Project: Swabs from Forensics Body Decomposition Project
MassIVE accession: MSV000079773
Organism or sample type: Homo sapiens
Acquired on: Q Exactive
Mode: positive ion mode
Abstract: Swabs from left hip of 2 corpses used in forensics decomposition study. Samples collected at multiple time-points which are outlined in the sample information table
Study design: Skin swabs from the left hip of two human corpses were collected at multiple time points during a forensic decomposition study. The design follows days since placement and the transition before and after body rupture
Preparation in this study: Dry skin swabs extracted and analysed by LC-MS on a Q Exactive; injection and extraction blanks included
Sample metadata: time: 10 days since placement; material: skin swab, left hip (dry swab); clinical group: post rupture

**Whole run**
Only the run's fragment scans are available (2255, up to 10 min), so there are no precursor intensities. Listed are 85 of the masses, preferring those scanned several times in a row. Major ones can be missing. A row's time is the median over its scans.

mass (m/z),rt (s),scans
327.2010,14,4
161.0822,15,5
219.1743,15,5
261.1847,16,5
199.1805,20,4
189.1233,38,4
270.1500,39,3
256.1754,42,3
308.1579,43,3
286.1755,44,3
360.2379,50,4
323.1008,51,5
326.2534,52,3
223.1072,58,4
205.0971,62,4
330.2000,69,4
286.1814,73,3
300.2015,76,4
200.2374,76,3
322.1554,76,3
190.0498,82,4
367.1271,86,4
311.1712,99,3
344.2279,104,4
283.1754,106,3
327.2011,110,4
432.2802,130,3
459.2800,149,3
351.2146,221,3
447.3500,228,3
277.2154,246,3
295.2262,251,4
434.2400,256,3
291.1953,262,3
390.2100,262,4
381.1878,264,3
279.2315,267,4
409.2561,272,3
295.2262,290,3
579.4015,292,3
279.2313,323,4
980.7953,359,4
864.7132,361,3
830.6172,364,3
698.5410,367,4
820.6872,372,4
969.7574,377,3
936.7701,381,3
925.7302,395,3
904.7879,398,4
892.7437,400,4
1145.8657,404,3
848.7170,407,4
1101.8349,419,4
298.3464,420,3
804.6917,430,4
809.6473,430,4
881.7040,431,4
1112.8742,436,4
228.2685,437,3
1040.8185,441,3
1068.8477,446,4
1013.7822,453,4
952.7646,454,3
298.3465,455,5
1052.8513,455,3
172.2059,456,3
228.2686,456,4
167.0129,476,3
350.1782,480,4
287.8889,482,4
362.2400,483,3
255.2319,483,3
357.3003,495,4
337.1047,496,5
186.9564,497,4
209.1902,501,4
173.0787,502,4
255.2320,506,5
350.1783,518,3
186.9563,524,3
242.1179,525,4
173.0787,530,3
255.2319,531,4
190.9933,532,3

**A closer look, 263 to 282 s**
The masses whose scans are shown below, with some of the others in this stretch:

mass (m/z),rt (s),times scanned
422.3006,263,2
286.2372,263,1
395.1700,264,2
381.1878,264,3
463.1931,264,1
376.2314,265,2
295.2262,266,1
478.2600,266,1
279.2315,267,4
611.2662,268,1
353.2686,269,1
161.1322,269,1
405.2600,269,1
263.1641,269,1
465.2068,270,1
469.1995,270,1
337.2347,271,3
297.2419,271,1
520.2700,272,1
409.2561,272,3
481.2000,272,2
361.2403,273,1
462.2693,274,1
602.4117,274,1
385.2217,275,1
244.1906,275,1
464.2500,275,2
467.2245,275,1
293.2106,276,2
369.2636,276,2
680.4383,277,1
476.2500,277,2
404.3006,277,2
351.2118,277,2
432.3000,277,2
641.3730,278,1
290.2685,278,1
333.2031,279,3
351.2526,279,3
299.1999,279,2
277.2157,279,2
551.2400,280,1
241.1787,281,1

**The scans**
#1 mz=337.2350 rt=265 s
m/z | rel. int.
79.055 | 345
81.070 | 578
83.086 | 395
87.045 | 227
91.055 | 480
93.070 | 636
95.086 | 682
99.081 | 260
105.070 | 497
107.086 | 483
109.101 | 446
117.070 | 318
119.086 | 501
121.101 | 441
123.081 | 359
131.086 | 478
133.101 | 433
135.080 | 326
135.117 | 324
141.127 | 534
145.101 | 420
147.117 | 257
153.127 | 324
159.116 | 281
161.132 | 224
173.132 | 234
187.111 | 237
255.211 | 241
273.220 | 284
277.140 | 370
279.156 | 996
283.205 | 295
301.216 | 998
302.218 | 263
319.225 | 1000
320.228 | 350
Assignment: Ion formula C20H33O4+; adduct and structure open.

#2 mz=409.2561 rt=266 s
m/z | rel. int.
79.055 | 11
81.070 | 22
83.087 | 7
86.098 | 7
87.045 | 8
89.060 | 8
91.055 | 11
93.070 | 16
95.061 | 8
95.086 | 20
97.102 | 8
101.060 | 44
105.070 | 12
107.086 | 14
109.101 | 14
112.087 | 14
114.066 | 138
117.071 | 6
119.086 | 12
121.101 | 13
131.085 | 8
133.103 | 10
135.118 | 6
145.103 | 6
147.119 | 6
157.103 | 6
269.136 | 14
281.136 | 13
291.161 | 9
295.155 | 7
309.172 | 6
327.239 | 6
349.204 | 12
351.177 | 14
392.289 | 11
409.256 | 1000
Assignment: Best ion formula, uncertain: C21H38NaO6+. This ion alone may not settle the call.

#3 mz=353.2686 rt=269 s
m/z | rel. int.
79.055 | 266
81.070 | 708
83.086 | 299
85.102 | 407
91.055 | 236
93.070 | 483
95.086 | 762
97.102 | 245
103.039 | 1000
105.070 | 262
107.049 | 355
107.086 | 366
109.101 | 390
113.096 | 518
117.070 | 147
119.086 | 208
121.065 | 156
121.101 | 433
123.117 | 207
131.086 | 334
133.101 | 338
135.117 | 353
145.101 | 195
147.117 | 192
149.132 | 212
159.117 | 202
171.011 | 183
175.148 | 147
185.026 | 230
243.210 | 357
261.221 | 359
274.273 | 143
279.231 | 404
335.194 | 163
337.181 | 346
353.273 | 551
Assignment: Peaks explained: 113.096 C7H13O+, 103.039 C4H7O3+, 95.086 C7H11+, 81.070 C6H9+. Ion formula C21H37O4+; adduct and structure open.

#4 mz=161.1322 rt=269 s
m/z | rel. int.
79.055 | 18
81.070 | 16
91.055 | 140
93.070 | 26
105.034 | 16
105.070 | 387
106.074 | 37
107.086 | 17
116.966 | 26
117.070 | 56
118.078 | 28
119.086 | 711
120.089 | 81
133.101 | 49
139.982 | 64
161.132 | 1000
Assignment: Fragment formulas: 119.086 C9H11+, 117.070 C9H9+, 105.070 C8H9+, 91.055 C7H7+. Ion formula C12H17+; adduct and structure open. Likely class: Benzene and substituted derivatives.
Ranked candidates: 1-[4-(2-methylpropyl)phenyl]ethan-1-ol, CC(C)Cc1ccc(C(C)O)cc1 as [M+H-H2O]+, p=0.20; 1-ethenyl-4-(2-methylpropyl)benzene, C=Cc1ccc(CC(C)C)cc1 as [M+H]+, p=0.03; none of these, p=0.77

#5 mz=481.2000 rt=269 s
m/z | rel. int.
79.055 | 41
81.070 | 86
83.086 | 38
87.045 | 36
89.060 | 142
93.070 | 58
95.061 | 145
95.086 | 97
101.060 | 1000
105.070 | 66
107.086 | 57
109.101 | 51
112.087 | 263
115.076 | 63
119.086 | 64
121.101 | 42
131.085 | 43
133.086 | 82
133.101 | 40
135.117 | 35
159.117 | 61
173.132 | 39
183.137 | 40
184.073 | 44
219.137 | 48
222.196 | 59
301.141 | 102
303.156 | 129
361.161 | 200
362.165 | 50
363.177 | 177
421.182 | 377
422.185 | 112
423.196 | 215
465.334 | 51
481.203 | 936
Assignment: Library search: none. Formula: undetermined. Neutral losses: C2H4O2 to 421.182. Low-mass fragments fit 101.060 C5H9O2+, 95.086 C7H11+, 95.061 C5H7N2+, 89.060 C4H9O2+, 81.070 C6H9+.

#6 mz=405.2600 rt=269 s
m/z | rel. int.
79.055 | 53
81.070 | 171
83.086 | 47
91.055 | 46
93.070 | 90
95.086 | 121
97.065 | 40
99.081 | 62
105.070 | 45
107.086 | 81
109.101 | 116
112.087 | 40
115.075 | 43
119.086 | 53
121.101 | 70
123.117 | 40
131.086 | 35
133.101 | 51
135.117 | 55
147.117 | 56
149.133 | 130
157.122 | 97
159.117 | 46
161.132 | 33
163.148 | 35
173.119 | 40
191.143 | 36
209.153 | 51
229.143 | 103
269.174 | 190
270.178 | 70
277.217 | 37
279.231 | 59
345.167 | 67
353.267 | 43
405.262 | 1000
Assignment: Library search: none. Candidate ion formulas, none certain: C19H37N2O7+ 0.16. Low-mass fragments fit 149.133 C11H17+, 109.101 C8H13+, 95.086 C7H11+, 93.070 C7H9+, 81.070 C6H9+.

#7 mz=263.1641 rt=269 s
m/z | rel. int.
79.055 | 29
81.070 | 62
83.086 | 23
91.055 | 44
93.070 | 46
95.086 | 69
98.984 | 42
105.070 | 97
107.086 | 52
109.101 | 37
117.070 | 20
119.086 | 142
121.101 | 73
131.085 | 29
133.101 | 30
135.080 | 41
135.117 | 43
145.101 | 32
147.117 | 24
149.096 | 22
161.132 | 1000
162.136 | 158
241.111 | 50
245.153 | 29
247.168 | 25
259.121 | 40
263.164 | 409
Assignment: Assigned product ions: 161.132 C12H17+, 119.086 C9H11+. Ion formula C16H23O3+; adduct and structure open.

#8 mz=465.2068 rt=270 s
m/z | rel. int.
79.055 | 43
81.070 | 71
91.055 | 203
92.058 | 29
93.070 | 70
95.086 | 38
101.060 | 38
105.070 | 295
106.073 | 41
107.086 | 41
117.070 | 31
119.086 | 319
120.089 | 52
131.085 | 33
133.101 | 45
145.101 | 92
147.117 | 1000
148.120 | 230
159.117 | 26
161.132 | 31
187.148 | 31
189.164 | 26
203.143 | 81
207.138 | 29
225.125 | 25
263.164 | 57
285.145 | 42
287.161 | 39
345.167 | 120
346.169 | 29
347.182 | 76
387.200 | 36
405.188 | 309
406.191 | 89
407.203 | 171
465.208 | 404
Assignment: Peaks explained: 147.117 C11H15+, 119.086 C9H11+. Likely formula C22H34O9 ([M+Na]+, ion C22H34NaO9+).

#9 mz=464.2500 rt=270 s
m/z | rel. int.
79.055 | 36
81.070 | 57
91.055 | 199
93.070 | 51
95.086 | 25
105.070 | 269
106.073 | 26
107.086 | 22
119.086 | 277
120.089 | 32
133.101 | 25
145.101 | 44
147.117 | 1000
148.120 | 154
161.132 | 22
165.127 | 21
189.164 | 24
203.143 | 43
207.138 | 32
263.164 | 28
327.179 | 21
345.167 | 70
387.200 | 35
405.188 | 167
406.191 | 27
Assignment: Assigned product ions: 147.117 C11H15+, 119.086 C9H11+, 105.070 C8H9+, 93.070 C7H9+, 91.055 C7H7+, 81.070 C6H9+. Likely formula C21H34O10 ([M+NH4]+, ion C21H38NO10+). Likely class: Carboxylic acids and derivatives.

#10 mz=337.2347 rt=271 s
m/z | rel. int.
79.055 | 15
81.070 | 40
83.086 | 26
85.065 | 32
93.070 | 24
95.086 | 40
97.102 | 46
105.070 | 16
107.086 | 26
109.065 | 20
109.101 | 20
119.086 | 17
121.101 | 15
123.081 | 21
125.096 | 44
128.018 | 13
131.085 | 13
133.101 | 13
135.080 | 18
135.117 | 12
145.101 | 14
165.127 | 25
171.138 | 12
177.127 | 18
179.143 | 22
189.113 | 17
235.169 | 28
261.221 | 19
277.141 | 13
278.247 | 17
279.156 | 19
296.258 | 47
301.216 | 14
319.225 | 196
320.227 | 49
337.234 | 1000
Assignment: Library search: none. Candidate ion formulas, none certain: C18H34NaO4+ 0.43. Neutral losses: H2O to 319.225. Low-mass fragments fit 107.086 C8H11+, 97.102 C7H13+, 95.086 C7H11+, 85.065 C5H9O+, 81.070 C6H9+.

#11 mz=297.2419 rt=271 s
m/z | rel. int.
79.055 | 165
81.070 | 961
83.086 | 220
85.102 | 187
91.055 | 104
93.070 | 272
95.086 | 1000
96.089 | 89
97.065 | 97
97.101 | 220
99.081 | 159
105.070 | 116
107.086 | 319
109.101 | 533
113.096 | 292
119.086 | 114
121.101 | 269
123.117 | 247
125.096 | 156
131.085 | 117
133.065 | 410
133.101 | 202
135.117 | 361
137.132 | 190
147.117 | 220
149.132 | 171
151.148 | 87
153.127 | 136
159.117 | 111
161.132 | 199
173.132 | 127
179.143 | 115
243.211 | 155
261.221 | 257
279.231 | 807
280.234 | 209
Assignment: Peaks explained: 279.231 C18H31O2+, 135.117 C10H15+, 133.065 C9H9O+, 109.101 C8H13+, 95.086 C7H11+, 81.070 C6H9+. Ion formula C18H33O3+; adduct and structure open.

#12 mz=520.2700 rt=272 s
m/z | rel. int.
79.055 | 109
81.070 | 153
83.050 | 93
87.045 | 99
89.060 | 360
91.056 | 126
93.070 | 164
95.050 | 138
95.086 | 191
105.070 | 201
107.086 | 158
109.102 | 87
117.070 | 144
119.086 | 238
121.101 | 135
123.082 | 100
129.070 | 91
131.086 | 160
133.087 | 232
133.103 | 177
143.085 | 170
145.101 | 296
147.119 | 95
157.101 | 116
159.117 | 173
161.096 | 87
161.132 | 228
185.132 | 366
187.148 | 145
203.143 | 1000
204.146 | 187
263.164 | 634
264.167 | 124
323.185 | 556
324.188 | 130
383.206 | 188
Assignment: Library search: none. Formula: undetermined. Low-mass fragments fit 161.132 C12H17+, 145.101 C11H13+, 119.086 C9H11+, 105.070 C8H9+, 89.060 C4H9O2+. Commonly read as 89.060 (polyethylene glycol unit), though other structures fit.

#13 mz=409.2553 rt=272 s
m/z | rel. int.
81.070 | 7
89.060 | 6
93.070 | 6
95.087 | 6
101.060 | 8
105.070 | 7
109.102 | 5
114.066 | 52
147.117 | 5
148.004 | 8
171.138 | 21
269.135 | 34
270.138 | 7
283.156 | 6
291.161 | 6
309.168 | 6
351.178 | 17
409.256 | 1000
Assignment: Likely formula C21H38O6 ([M+Na]+, ion C21H38NaO6+). This ion alone may not settle the call.

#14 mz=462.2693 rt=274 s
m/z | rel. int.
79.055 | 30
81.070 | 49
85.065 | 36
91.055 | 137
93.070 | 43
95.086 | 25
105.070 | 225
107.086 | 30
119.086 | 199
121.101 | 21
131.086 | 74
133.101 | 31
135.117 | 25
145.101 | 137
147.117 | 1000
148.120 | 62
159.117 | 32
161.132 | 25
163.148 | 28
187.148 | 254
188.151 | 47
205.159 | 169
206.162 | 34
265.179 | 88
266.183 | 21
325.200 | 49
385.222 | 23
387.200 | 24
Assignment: Peaks explained: 205.159 C14H21O+, 187.148 C14H19+, 147.117 C11H15+, 145.101 C11H13+, 119.086 C9H11+, 105.070 C8H9+. Likely formula C22H36O9 ([M+NH4]+, ion C22H40NO9+). Likely class: Carboxylic acids and derivatives.

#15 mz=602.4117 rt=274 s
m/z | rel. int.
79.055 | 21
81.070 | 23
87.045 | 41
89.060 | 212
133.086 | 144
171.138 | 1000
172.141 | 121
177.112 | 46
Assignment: Tentatively CCCCCCCC(=O)OCCOCCOCCOCCOCCOCCOCCOCCOCCOCCO (C28H56O12, [M+NH4]+). A better scan would help confirm this.
Ranked candidates for C28H56O12 [M+NH4]+: CCCCCCCC(=O)OCCOCCOCCOCCOCCOCCOCCOCCOCCOCCO, p=0.52; CCCCC(CC)C(=O)OCCOCCOCCOCCOCCOCCOCCOCCOCCOCCO, p=0.15; none of these, p=0.33

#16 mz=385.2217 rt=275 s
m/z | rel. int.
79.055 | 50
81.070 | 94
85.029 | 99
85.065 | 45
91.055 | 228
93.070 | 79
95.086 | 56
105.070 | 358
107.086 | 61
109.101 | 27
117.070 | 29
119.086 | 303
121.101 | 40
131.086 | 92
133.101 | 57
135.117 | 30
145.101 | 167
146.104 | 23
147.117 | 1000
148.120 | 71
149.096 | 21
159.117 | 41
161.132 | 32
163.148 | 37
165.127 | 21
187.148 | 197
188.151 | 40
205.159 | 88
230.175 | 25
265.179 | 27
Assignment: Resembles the [M+H-H2O]+ spectrum of a known compound (CC(=O)CCC1=C(C)C(OC2OC(CO)C(O)C(O)C2O)C(O)CC1(C)C, m/z 371.2064); the precursor differs by +CH2. That gives C20H33O7+. Suggests one more CH2 (methylated form or homolog). The link is tentative.

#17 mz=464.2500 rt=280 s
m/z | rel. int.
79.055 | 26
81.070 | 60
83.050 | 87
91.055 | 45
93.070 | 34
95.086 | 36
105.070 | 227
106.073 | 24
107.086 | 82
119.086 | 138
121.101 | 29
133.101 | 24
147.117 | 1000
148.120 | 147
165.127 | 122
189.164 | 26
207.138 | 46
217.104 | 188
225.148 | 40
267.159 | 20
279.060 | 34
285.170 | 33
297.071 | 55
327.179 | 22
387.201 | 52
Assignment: Assigned ions: 147.117 C11H15+, 105.070 C8H9+. Likely formula C21H34O10 ([M+NH4]+, ion C21H38NO10+). Likely class: Carboxylic acids and derivatives.

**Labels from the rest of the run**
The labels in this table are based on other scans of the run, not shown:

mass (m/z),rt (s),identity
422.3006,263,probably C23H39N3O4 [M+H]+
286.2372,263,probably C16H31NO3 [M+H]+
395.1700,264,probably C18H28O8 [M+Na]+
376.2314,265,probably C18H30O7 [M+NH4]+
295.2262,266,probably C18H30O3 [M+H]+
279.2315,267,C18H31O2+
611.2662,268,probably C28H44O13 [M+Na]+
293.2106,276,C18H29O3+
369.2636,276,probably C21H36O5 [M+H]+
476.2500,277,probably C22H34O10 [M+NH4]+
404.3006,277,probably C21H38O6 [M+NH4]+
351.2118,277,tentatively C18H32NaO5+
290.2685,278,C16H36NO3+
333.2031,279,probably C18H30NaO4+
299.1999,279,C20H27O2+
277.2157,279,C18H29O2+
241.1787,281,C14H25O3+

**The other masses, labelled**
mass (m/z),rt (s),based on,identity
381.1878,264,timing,probably [M+Na]+ of the molecule that gives 376.2314 (C18H30O7)
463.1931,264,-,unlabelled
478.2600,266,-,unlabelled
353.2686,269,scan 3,C21H37O4+
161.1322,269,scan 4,C12H17+
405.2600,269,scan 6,unlabelled
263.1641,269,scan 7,C16H23O3+
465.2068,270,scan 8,probably C22H34O9 [M+Na]+
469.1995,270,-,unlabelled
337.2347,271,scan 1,C20H33O4+
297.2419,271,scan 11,C18H33O3+
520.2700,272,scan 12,unlabelled
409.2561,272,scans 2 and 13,probably C21H38O6 [M+Na]+
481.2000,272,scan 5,unlabelled
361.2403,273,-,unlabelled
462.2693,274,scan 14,probably C22H36O9 [M+NH4]+
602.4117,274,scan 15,"tentatively CCCCCCCC(=O)OCCOCCOCCOCCOCCOCCOCCOCCOCCOCCO, C28H56O12 [M+NH4]+, usually a lab contaminant"
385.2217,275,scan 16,C20H33O7+
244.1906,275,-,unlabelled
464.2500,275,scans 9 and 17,probably C21H34O10 [M+NH4]+
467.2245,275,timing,probably [M+Na]+ of the molecule that gives 462.2693 (C22H36O9)
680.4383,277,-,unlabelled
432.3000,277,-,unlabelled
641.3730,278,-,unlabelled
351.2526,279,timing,probably [M+H-H2O]+ of the molecule that gives 369.2636 (C21H36O5)
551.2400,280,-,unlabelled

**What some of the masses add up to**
- At 265 s, 2 masses probably come from one molecule, C18H30O7: 376.2314 [M+NH4]+ and 381.1878 [M+Na]+.
- At 274 s, 2 masses probably come from one molecule, C22H36O9: 462.2693 [M+NH4]+ and 467.2245 [M+Na]+.
- At 276 s, 2 masses probably come from one molecule, C21H36O5: 369.2636 [M+H]+ and 351.2526 [M+H-H2O]+.